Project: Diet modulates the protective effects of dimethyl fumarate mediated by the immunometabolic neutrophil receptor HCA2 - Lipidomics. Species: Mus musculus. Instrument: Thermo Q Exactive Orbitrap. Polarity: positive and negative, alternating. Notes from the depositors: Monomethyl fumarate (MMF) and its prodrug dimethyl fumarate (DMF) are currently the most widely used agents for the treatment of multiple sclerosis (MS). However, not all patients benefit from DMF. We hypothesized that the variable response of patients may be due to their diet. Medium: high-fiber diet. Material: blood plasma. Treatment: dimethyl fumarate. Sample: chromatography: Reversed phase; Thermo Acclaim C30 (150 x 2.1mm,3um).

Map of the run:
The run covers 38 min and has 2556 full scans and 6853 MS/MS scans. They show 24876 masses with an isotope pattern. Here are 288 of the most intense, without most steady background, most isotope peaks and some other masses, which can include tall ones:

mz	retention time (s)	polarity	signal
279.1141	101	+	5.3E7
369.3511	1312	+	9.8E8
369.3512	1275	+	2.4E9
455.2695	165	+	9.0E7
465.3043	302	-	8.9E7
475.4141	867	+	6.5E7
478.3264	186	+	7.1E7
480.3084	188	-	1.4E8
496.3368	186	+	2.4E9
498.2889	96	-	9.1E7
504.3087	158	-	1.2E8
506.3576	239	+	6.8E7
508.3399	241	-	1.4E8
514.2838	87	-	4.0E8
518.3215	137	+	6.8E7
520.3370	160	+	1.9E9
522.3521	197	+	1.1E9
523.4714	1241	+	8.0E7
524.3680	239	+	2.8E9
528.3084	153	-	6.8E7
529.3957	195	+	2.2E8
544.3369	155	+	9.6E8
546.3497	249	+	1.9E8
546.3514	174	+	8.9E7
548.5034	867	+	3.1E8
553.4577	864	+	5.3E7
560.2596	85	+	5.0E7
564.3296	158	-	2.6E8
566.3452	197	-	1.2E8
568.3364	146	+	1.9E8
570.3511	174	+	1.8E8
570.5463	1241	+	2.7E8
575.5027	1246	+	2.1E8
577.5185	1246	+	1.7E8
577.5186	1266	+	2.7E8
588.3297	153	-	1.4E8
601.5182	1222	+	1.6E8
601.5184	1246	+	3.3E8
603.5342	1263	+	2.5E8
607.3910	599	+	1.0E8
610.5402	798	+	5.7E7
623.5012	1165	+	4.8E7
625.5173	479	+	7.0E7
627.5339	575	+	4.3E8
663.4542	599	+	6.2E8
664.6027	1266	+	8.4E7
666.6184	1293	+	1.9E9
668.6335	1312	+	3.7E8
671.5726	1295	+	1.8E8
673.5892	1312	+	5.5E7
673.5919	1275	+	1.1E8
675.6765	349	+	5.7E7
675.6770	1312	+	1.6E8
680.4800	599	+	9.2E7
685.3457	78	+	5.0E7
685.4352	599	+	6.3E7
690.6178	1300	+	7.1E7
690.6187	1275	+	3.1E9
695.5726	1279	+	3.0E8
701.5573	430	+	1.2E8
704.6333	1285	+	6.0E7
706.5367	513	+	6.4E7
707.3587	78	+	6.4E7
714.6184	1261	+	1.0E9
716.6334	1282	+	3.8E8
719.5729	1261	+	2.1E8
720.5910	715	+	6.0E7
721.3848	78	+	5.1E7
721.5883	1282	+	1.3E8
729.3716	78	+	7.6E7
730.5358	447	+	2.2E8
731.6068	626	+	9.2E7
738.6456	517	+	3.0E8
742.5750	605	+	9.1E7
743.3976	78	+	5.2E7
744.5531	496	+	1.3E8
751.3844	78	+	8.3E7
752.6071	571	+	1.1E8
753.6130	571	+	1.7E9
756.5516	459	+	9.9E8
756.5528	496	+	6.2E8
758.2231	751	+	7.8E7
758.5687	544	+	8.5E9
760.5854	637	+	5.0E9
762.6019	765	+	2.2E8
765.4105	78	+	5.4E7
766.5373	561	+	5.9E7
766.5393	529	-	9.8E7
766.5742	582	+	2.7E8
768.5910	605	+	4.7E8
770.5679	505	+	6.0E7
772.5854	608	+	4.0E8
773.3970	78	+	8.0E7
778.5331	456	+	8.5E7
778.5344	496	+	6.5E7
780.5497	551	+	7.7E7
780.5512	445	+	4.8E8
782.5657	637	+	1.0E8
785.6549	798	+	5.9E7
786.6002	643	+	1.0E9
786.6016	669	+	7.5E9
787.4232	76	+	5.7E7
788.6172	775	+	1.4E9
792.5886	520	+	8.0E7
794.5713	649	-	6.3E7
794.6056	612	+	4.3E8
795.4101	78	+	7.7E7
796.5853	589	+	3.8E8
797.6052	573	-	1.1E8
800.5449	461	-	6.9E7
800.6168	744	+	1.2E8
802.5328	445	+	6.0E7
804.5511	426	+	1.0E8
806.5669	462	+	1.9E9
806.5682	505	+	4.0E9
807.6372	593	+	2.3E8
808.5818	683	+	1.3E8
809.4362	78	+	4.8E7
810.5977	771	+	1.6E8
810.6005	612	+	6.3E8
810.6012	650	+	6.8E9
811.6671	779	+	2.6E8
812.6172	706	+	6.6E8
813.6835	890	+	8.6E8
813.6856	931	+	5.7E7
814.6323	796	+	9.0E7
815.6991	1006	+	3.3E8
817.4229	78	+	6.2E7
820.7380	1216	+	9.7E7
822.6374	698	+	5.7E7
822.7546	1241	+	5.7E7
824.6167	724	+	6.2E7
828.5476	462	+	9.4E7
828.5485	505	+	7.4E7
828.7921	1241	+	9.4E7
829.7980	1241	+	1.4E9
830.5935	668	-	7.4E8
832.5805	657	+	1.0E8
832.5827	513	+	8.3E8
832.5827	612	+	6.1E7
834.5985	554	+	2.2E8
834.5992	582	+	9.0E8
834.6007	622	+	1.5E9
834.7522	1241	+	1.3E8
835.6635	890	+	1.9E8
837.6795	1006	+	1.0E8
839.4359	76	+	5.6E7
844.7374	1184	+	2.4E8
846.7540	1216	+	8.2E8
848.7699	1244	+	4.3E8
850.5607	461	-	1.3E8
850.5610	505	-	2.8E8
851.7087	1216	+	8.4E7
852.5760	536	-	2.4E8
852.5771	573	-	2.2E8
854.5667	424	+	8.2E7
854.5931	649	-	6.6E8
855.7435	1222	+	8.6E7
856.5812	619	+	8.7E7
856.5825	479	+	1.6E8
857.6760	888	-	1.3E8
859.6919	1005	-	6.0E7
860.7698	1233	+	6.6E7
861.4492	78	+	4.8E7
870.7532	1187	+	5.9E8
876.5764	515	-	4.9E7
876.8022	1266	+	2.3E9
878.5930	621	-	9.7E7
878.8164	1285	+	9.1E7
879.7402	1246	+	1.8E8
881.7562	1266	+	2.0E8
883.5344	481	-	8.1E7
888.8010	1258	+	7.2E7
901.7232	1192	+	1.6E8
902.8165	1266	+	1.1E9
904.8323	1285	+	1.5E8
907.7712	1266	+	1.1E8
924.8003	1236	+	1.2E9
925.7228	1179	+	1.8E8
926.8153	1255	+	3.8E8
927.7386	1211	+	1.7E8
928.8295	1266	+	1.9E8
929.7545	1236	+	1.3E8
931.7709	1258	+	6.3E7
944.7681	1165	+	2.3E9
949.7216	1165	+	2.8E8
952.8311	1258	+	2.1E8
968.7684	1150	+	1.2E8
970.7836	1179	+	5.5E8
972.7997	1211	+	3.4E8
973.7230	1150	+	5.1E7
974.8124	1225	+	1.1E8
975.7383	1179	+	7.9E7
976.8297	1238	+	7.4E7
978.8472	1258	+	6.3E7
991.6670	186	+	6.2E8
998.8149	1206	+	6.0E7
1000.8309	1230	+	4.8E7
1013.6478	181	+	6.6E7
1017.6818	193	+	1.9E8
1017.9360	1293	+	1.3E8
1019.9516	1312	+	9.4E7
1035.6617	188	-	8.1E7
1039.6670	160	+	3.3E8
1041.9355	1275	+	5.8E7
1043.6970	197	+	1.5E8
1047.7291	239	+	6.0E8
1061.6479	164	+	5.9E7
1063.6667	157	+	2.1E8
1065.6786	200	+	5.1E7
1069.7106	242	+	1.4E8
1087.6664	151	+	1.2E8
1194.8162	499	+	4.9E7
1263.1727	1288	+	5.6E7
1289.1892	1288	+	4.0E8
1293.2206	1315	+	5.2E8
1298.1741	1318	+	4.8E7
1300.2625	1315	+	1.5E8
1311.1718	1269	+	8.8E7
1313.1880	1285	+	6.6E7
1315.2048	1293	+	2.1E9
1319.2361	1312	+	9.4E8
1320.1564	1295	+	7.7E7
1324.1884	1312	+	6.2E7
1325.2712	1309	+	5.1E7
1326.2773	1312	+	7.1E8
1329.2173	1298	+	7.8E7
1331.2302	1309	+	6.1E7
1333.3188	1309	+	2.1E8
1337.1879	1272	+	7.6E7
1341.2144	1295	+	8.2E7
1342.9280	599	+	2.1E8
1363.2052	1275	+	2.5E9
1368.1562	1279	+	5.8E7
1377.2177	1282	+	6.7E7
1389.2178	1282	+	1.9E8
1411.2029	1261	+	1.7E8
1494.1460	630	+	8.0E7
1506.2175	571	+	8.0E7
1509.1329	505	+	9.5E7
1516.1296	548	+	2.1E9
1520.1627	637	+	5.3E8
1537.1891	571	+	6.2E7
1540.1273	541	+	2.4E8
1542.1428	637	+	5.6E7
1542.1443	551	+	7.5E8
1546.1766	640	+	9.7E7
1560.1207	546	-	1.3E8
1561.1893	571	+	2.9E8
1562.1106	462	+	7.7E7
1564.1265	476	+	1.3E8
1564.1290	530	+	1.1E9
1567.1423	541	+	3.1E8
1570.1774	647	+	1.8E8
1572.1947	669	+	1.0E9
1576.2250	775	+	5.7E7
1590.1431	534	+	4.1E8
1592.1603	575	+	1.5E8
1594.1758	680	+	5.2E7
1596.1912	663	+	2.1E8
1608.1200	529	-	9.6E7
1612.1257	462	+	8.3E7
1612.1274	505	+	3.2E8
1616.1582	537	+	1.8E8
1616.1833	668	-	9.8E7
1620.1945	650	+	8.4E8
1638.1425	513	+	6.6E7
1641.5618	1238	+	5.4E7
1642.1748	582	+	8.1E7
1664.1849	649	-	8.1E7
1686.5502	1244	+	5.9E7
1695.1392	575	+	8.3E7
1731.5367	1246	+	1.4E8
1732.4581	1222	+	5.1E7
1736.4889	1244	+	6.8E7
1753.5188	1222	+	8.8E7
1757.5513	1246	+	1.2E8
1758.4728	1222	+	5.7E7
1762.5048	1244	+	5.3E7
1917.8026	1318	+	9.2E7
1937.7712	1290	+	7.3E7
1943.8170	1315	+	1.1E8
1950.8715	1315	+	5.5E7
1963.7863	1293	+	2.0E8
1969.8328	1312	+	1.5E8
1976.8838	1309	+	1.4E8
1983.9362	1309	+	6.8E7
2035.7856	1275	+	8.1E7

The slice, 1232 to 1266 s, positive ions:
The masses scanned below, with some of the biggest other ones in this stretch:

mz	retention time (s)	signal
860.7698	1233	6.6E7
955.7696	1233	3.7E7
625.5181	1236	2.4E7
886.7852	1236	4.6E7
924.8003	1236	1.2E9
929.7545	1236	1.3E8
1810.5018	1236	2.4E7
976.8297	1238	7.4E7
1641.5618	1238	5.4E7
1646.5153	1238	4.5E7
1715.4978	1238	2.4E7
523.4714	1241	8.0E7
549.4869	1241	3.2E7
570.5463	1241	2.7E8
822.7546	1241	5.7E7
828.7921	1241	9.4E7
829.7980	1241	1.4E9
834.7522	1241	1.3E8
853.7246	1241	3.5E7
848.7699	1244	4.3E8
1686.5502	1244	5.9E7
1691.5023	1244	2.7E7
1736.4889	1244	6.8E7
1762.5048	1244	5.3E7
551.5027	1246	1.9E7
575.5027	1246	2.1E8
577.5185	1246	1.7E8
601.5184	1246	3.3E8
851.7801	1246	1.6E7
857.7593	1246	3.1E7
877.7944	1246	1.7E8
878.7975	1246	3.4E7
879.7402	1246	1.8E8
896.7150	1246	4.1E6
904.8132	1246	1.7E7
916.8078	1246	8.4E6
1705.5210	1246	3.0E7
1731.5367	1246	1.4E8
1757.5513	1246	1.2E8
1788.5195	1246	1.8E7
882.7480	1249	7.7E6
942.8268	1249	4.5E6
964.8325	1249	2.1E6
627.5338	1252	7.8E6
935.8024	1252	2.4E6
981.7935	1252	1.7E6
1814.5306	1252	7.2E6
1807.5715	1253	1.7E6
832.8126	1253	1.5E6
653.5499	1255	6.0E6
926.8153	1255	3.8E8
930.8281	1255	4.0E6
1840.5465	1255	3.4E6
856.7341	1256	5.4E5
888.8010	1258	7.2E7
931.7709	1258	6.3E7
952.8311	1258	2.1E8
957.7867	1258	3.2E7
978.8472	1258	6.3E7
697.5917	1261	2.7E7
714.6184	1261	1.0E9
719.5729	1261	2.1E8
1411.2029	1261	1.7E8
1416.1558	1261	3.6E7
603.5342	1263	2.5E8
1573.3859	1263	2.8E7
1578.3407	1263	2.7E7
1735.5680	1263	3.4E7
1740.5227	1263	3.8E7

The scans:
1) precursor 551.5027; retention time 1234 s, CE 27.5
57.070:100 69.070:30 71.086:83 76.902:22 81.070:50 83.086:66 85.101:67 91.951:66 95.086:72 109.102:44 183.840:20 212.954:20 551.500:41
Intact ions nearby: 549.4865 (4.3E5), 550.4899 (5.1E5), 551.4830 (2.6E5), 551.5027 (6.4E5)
Ion formula probably C35H67O4+.
Assigned peaks:
  551.500 = precursor
  109.102 = C8H13+
  95.086 = C7H11+
  85.101 = C6H13+
  83.086 = C6H11+
  81.070 = C6H9+
  71.086 = C5H11+
  69.070 = C5H9+
  57.070 = C4H9+

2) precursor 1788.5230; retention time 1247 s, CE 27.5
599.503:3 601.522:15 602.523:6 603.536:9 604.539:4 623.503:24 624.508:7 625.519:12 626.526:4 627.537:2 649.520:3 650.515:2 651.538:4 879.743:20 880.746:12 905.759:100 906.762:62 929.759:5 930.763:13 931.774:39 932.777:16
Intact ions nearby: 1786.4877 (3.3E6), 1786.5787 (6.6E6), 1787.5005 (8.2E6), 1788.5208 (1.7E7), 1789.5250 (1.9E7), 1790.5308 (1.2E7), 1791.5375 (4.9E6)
Ion formula probably C114H204NaO12+. This ion alone may not settle the call. Some main peaks are unassigned, so the spectrum may be mixed.

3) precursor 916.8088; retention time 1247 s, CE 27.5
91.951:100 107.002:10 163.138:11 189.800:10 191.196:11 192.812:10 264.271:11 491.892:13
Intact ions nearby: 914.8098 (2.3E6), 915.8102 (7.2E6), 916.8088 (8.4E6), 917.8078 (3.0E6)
Ion formula probably C58H108NO6+. What was isolated is the M+2 isotope of that ion.

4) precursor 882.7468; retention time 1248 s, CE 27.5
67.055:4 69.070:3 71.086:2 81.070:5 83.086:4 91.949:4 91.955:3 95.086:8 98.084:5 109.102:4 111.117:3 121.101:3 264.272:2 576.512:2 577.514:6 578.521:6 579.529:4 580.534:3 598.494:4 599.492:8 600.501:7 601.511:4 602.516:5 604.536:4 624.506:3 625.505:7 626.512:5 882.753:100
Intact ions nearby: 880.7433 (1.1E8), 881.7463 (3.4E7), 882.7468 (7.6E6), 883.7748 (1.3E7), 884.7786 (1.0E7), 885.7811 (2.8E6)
Small ions: 121.101 C9H13+, 111.117 C8H15+, 109.102 C8H13+, 95.086 C7H11+, 83.086 C6H11+, 81.070 C6H9+, 71.086 C5H11+, 69.070 C5H9+, 67.055 C5H7+.

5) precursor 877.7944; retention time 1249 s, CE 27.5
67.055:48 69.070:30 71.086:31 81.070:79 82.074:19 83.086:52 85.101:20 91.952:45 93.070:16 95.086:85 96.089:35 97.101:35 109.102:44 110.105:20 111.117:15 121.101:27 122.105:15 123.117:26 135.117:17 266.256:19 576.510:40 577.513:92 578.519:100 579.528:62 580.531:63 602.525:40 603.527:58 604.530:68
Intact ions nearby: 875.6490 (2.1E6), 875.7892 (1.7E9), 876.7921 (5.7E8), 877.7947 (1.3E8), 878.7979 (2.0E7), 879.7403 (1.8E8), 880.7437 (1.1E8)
Ion formula probably C54H105N2O6+. This ion alone may not settle the call. Estimated probability 0.59.
Assigned peaks:
  604.530 = C38H70NO4+
  580.531 = C36H70NO4+
  578.519 = C36H68NO4+
  577.513 = C32H69N2O6+
  135.117 = C10H15+
  123.117 = C9H15+
  121.101 = C9H13+
  111.117 = C8H15+
  109.102 = C8H13+
  97.101 = C7H13+
  95.086 = C7H11+
  93.070 = C7H9+
  85.101 = C6H13+
  83.086 = C6H11+
  81.070 = C6H9+
  71.086 = C5H11+
  69.070 = C5H9+
  67.055 = C5H7+

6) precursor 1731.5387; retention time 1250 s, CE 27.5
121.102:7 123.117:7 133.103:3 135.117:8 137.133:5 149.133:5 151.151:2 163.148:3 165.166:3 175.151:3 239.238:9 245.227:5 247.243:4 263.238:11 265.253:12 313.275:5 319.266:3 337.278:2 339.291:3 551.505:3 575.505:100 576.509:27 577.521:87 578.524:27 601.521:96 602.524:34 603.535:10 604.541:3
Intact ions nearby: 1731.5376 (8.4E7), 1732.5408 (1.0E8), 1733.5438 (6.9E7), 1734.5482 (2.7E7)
Ion formula C110H204NO12+; adduct and structure open. This ion alone may not settle the call. Some main peaks are unassigned, so the spectrum may be mixed.

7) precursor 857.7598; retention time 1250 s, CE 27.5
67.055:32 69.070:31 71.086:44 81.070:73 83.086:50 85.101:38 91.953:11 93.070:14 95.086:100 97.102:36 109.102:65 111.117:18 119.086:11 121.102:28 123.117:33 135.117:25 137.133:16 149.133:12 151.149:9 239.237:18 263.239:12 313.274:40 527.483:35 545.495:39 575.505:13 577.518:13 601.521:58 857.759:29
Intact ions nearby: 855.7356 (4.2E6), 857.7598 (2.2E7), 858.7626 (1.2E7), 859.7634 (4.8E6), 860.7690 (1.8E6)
Ion C55H101O6+, likely [M+H]+ of C55H100O6; structure open. Estimated probability 0.82.
Assigned peaks:
  857.759 = precursor
  601.521 = C39H69O4+
  577.518 = C37H69O4+
  575.505 = C37H67O4+
  545.495 = C36H65O3+
  527.483 = C36H63O2+
  313.274 = C19H37O3+
  263.239 = C18H31O+
  239.237 = C16H31O+
  151.149 = C11H19+
  149.133 = C11H17+
  137.133 = C10H17+
  135.117 = C10H15+
  123.117 = C9H15+
  121.102 = C9H13+
  119.086 = C9H11+
  111.117 = C8H15+
  109.102 = C8H13+
  97.102 = C7H13+
  95.086 = C7H11+
  93.070 = C7H9+
  85.101 = C6H13+
  83.086 = C6H11+
  81.070 = C6H9+
  71.086 = C5H11+
  69.070 = C5H9+
  67.055 = C5H7+

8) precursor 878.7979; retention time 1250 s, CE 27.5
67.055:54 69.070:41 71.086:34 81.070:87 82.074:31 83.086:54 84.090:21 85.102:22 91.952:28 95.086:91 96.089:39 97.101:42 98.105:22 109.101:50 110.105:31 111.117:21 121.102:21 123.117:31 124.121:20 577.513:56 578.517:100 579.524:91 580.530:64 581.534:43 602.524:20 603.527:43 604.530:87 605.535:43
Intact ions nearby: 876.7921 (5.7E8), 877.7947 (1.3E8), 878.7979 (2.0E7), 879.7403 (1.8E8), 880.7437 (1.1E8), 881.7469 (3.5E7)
Ion formula probably C55H106NO6+. What was isolated is the M+2 isotope of that ion. Estimated probability 0.56.

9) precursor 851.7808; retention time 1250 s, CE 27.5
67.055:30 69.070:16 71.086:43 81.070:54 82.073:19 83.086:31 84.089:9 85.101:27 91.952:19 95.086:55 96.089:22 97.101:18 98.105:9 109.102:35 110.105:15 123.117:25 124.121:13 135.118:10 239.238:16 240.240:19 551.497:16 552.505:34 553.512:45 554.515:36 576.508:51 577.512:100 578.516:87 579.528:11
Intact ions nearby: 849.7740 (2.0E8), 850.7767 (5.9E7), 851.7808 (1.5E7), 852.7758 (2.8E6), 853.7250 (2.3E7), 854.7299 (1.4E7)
Ion formula probably C52H103N2O6+. This ion alone may not settle the call. Estimated probability 0.73.
Assigned peaks:
  578.516 = C36H68NO4+
  577.512 = C32H69N2O6+
  554.515 = C34H68NO4+
  552.505 = C34H66NO4+
  239.238 = C16H31O+
  135.118 = C10H15+
  123.117 = C9H15+
  109.102 = C8H13+
  97.101 = C7H13+
  95.086 = C7H11+
  85.101 = C6H13+
  83.086 = C6H11+
  81.070 = C6H9+
  71.086 = C5H11+
  69.070 = C5H9+
  67.055 = C5H7+

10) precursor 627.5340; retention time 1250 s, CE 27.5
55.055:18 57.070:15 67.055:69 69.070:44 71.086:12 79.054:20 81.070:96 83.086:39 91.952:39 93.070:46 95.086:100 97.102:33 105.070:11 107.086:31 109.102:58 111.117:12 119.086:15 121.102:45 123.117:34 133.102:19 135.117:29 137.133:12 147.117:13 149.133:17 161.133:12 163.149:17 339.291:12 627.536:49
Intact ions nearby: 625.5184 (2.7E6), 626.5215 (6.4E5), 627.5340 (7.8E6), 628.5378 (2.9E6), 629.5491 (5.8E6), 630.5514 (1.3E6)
Ion C41H71O4+, likely [M+H-H2O]+ of C41H72O5; structure open. Estimated probability 0.86. Likely class: Glycerolipids.
Assigned peaks:
  627.536 = precursor
  339.291 = C21H39O3+
  163.149 = C12H19+
  161.133 = C12H17+
  149.133 = C11H17+
  147.117 = C11H15+
  137.133 = C10H17+
  135.117 = C10H15+
  133.102 = C10H13+
  123.117 = C9H15+
  121.102 = C9H13+
  119.086 = C9H11+
  111.117 = C8H15+
  109.102 = C8H13+
  107.086 = C8H11+
  105.070 = C8H9+
  97.102 = C7H13+
  95.086 = C7H11+
  93.070 = C7H9+
  83.086 = C6H11+
  81.070 = C6H9+
  79.054 = C6H7+
  71.086 = C5H11+
  69.070 = C5H9+
  67.055 = C5H7+
  57.070 = C4H9+
  55.055 = C4H7+

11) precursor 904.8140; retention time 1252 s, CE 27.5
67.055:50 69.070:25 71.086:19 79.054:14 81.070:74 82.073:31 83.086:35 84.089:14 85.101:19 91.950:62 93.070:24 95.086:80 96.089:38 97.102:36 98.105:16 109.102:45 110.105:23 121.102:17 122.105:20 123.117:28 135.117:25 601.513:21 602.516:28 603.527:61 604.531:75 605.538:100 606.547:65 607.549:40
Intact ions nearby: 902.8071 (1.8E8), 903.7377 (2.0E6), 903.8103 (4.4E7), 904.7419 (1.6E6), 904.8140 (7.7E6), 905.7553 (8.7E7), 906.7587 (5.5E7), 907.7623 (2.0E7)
Small ions: 135.117 C10H15+, 123.117 C9H15+, 121.102 C9H13+, 109.102 C8H13+, 97.102 C7H13+, 95.086 C7H11+, 93.070 C7H9+, 85.101 C6H13+, 83.086 C6H11+, 81.070 C6H9+, 79.054 C6H7+, 71.086 C5H11+, 69.070 C5H9+, 67.055 C5H7+.

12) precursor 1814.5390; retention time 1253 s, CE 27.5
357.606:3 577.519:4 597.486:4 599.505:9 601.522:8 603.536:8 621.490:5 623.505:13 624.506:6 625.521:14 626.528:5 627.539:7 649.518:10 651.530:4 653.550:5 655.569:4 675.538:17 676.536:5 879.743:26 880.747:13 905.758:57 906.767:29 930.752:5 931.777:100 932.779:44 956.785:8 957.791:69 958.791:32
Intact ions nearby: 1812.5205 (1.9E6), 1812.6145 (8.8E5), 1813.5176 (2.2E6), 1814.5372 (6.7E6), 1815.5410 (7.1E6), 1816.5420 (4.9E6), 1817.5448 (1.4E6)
Ion formula probably C118H205O12+. This ion alone may not settle the call. Some main peaks are unassigned, so the spectrum may be mixed.

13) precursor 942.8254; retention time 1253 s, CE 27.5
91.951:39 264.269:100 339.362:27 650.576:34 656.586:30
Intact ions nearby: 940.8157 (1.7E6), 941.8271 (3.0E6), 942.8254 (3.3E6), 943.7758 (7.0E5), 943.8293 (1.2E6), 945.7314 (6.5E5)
Ion formula probably C60H110NO6+. What was isolated is the M+2 isotope of that ion. Estimated probability 0.79.

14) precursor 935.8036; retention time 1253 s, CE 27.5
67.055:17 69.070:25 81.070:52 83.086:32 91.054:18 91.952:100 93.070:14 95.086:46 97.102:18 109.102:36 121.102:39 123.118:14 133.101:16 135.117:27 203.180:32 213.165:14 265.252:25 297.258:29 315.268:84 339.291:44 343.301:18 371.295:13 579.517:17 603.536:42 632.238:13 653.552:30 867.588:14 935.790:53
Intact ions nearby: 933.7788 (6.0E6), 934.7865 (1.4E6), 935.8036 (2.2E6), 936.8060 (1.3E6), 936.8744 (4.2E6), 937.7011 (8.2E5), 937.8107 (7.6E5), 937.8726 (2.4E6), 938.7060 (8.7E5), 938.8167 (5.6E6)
Ion formula probably C61H107O6+. This scan alone may not settle the call. Estimated probability 0.85.
Assigned peaks:
  653.552 = C43H73O4+
  603.536 = C39H71O4+
  579.517 = C40H67O2+
  371.295 = C25H39O2+
  343.301 = C24H39O+
  339.291 = C21H39O3+
  315.268 = C22H35O+
  297.258 = C22H33+
  265.252 = C18H33O+
  213.165 = C16H21+
  203.180 = C15H23+
  135.117 = C10H15+
  133.101 = C10H13+
  123.118 = C9H15+
  121.102 = C9H13+
  109.102 = C8H13+
  97.102 = C7H13+
  95.086 = C7H11+
  93.070 = C7H9+
  91.054 = C7H7+
  83.086 = C6H11+
  81.070 = C6H9+
  69.070 = C5H9+
  67.055 = C5H7+

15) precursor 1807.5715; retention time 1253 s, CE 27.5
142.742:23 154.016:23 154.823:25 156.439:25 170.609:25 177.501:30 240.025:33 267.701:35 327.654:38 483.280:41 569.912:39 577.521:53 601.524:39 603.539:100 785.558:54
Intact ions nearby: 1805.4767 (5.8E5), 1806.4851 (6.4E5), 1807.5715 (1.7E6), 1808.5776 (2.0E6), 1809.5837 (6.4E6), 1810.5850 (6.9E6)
Ion formula C116H208NO12+; adduct and structure open. This ion alone may not settle the call. Some main peaks are unassigned, so the spectrum may be mixed.

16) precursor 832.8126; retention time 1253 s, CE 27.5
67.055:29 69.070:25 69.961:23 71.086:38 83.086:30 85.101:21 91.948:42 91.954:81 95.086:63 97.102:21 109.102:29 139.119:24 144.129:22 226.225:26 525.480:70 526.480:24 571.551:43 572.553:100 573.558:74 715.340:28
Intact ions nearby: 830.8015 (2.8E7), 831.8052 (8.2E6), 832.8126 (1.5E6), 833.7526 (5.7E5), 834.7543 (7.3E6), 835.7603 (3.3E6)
Small ions: 109.102 C8H13+, 97.102 C7H13+, 95.086 C7H11+, 85.101 C6H13+, 83.086 C6H11+, 71.086 C5H11+, 69.070 C5H9+, 67.055 C5H7+.

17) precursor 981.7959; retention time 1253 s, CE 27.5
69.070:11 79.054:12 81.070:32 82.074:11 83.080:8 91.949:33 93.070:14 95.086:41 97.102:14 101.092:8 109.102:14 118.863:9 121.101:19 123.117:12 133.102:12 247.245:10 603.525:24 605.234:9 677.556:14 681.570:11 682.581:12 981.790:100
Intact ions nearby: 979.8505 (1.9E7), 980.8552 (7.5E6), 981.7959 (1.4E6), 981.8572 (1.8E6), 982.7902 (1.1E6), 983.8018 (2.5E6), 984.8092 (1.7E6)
Ion formula probably C63H106NaO6+. The spectrum may be mixed.
Assigned peaks:
  981.790 = precursor
  677.556 = C45H73O4+
  133.102 = C10H13+
  123.117 = C9H15+
  121.101 = C9H13+
  109.102 = C8H13+
  97.102 = C7H13+
  95.086 = C7H11+
  93.070 = C7H9+
  81.070 = C6H9+
  79.054 = C6H7+
  69.070 = C5H9+

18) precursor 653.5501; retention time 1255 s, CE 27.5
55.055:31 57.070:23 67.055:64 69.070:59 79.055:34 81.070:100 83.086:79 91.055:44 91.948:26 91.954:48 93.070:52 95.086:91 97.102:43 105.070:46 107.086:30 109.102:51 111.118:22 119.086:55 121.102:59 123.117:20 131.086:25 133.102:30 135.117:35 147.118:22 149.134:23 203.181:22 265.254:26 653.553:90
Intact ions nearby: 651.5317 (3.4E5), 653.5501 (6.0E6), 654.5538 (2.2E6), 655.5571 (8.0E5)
Ion formula C43H73O4+; adduct and structure open. Estimated probability 0.91. Likely class: Glycerolipids.
Assigned peaks:
  653.553 = precursor
  265.254 = C18H33O+
  203.181 = C15H23+
  149.134 = C11H17+
  147.118 = C11H15+
  135.117 = C10H15+
  133.102 = C10H13+
  131.086 = C10H11+
  123.117 = C9H15+
  121.102 = C9H13+
  119.086 = C9H11+
  111.118 = C8H15+
  109.102 = C8H13+
  107.086 = C8H11+
  105.070 = C8H9+
  97.102 = C7H13+
  95.086 = C7H11+
  93.070 = C7H9+
  91.055 = C7H7+
  83.086 = C6H11+
  81.070 = C6H9+
  79.055 = C6H7+
  69.070 = C5H9+
  67.055 = C5H7+
  57.070 = C4H9+
  55.055 = C4H7+

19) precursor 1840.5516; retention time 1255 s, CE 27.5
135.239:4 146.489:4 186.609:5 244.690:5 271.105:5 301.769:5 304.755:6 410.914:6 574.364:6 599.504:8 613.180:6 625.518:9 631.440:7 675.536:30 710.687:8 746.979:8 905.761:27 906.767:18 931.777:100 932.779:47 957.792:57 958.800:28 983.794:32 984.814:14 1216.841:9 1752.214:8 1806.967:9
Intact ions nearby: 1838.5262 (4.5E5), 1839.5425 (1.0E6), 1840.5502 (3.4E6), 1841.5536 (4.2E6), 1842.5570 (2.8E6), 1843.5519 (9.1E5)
Ion formula C118H208NaO12+; adduct and structure open. This ion alone may not settle the call. Some main peaks are unassigned, so the spectrum may be mixed.

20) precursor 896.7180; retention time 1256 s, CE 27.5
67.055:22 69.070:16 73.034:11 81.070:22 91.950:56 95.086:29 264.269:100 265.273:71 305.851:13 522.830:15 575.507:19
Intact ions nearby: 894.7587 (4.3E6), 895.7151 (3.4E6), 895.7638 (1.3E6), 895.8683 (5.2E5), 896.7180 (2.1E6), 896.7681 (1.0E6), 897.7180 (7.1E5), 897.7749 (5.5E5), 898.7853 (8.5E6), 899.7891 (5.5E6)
Ion formula probably C52H98NO10+. Estimated probability 0.61.
Assigned peaks:
  575.507 = C37H67O4+
  264.269 = C18H34N+
  95.086 = C7H11+
  81.070 = C6H9+
  69.070 = C5H9+
  67.055 = C5H7+
Candidates for C52H97NO10 [M+H]+, with the chance of each:
  CCCCCCCCCCCCCC=CC(O)C(COC1OC(CO)C(O)C(O)C1O)NC(=O)CCCCCCCC=CCCCCOC(=O)CCCCCCCCCCCCC 0.17
  CCCCCC=CCCC=CC(O)C(COC1OC(CO)C(O)C(O)C1O)NC(=O)CCCCCCCCCCCCCCCCCOC(=O)CCCCCCCCCCCCC 0.03
  not listed 0.80

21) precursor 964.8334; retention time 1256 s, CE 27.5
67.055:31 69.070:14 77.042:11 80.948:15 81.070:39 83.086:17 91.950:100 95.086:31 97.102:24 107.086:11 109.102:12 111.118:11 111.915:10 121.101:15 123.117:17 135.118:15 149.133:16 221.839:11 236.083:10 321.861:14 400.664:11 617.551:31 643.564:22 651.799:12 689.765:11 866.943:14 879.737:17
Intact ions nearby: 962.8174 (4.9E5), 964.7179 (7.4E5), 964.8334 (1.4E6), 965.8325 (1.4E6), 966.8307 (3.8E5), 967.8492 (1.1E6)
Ion formula probably C62H110NO6+. Estimated probability 0.78.
Assigned peaks:
  643.564 = C42H75O4+
  617.551 = C40H73O4+
  149.133 = C11H17+
  135.118 = C10H15+
  123.117 = C9H15+
  121.101 = C9H13+
  111.118 = C8H15+
  109.102 = C8H13+
  107.086 = C8H11+
  97.102 = C7H13+
  95.086 = C7H11+
  83.086 = C6H11+
  81.070 = C6H9+
  69.070 = C5H9+
  67.055 = C5H7+

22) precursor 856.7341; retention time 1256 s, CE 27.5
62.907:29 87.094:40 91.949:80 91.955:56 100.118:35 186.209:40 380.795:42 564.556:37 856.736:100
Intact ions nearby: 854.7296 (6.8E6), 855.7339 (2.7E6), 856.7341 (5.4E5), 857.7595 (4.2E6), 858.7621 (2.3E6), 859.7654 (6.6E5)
Ion formula probably C52H99NNaO6+. This ion alone may not settle the call. Some main peaks are unassigned, so the spectrum may be mixed.

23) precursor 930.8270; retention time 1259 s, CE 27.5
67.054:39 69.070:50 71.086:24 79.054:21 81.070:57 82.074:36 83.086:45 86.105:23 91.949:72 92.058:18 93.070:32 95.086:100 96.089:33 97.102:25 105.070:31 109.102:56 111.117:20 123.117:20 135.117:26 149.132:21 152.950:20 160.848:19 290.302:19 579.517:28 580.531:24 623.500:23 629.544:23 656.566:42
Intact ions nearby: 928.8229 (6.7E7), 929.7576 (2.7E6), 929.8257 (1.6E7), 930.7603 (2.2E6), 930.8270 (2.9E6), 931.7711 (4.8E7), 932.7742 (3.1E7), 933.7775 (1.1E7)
Small ions: 135.117 C10H15+, 123.117 C9H15+, 111.117 C8H15+, 109.102 C8H13+, 105.070 C8H9+, 97.102 C7H13+, 95.086 C7H11+, 93.070 C7H9+, 83.086 C6H11+, 81.070 C6H9+, 79.054 C6H7+, 71.086 C5H11+, 69.070 C5H9+, 67.054 C5H7+.

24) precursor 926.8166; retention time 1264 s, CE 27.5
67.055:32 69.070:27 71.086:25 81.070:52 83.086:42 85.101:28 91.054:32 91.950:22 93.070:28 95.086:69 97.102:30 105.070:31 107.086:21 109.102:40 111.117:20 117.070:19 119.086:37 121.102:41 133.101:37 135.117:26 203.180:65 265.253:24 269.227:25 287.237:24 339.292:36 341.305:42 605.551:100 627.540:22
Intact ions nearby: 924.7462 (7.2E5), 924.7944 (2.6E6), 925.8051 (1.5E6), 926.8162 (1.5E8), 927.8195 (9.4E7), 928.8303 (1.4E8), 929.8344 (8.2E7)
triacylglycerol; TG 56:5; C59H104O6; [M+NH4]+.
Assigned peaks:
  627.540 = C41H71O4+
  605.551 = C39H73O4+
  341.305 = C21H41O3+
  339.292 = C21H39O3+
  287.237 = C20H31O+
  269.227 = C20H29+
  265.253 = C18H33O+
  203.180 = C15H23+
  135.117 = C10H15+
  133.101 = C10H13+
  121.102 = C9H13+
  119.086 = C9H11+
  117.070 = C9H9+
  111.117 = C8H15+
  109.102 = C8H13+
  107.086 = C8H11+
  105.070 = C8H9+
  97.102 = C7H13+
  95.086 = C7H11+
  93.070 = C7H9+
  91.054 = C7H7+
  85.101 = C6H13+
  83.086 = C6H11+
  81.070 = C6H9+
  71.086 = C5H11+
  69.070 = C5H9+
  67.055 = C5H7+

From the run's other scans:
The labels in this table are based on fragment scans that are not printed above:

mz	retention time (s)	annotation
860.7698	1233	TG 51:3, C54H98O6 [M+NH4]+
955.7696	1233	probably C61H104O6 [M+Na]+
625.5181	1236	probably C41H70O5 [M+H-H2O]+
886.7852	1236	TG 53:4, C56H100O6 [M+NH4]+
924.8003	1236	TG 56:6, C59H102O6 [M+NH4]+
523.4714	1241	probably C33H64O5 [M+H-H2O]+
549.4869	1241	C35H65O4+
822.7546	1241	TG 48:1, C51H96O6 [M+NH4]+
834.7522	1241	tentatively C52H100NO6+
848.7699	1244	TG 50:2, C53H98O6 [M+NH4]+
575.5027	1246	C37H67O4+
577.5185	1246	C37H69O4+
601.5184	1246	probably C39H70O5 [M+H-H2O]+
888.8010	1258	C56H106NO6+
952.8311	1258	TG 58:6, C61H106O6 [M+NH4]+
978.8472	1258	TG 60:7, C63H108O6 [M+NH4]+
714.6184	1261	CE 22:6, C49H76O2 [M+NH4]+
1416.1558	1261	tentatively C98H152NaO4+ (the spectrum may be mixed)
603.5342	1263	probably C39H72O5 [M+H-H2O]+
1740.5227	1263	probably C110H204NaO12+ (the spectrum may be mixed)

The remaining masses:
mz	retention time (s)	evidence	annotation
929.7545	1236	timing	probably [M+Na]+ of the molecule that gives 924.8003 (TG 56:6)
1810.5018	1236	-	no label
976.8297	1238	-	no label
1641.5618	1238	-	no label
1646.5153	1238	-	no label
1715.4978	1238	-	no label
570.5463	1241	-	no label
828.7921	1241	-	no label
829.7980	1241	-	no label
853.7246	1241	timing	probably [M+Na]+ of the molecule that gives 848.7699 (TG 50:2)
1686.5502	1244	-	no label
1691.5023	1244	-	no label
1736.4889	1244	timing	probably [2M+Na]+ of the molecule that gives 857.7593 (C55H100O6)
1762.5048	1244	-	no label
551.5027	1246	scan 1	tentatively C35H67O4+
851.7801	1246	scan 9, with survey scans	probably an isotope peak of 848.7699, and not the ion that its scan alone suggests
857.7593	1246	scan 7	probably C55H100O6 [M+H]+
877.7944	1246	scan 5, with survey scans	probably an isotope peak of 874.7862, and not the ion that its scan alone suggests
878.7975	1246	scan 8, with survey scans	probably an isotope peak of 874.7862
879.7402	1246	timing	probably [M+Na]+ of the molecule that gives 857.7593 (C55H100O6)
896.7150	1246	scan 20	tentatively C52H98NO10+
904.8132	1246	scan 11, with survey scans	probably an isotope peak of 900.8003
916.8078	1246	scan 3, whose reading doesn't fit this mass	no label
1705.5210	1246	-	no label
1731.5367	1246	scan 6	probably C110H204NO12+ (the spectrum may be mixed)
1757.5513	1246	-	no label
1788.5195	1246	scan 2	tentatively C114H204NaO12+ (the spectrum may be mixed)
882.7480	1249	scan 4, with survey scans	probably an isotope peak of 879.7402
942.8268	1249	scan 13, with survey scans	probably an isotope peak of 941.8275
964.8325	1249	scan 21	tentatively C62H110NO6+
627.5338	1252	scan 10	probably C41H72O5 [M+H-H2O]+
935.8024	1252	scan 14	tentatively C61H107O6+
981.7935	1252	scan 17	tentatively C63H106NaO6+ (the spectrum may be mixed)
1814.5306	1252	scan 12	tentatively C118H205O12+ (the spectrum may be mixed)
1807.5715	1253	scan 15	probably C116H208NO12+ (the spectrum may be mixed)
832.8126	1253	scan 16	no label
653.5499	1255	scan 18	C43H73O4+
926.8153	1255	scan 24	TG 56:5, C59H104O6 [M+NH4]+
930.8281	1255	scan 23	no label
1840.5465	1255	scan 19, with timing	probably [2M+Na]+ of the molecule that gives 926.8153 (TG 56:5)
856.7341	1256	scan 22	tentatively C52H99NNaO6+ (the spectrum may be mixed)
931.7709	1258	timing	probably [M+Na]+ of the molecule that gives 926.8153 (TG 56:5)
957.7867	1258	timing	probably [M+Na]+ of the molecule that gives 952.8311 (TG 58:6)
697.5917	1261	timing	probably [M+H]+ of the molecule that gives 714.6184 (CE 22:6)
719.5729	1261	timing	probably [M+Na]+ of the molecule that gives 714.6184 (CE 22:6)
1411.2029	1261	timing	probably [2M+NH4]+ of the molecule that gives 714.6184 (CE 22:6)
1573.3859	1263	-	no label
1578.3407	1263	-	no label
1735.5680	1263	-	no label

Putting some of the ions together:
- At 1236 s, 2 masses probably come from one molecule, TG 56:6 (C59H102O6): 924.8003 [M+NH4]+ and 929.7545 [M+Na]+.
- At 1244 s, 2 masses probably come from one molecule, TG 50:2 (C53H98O6): 848.7699 [M+NH4]+ and 853.7246 [M+Na]+.
- At 1246 s, 3 masses probably come from one molecule, C55H100O6: 857.7593 [M+H]+, 879.7402 [M+Na]+ and 1736.4889 [2M+Na]+.
- At 1255 s, 3 masses probably come from one molecule, TG 56:5 (C59H104O6): 926.8153 [M+NH4]+, 931.7709 [M+Na]+ and 1840.5465 [2M+Na]+.
- At 1258 s, 2 masses probably come from one molecule, TG 58:6 (C61H106O6): 952.8311 [M+NH4]+ and 957.7867 [M+Na]+.
- At 1261 s, 4 masses probably come from one molecule, CE 22:6 (C49H76O2): 714.6184 [M+NH4]+, 697.5917 [M+H]+, 719.5729 [M+Na]+ and 1411.2029 [2M+NH4]+.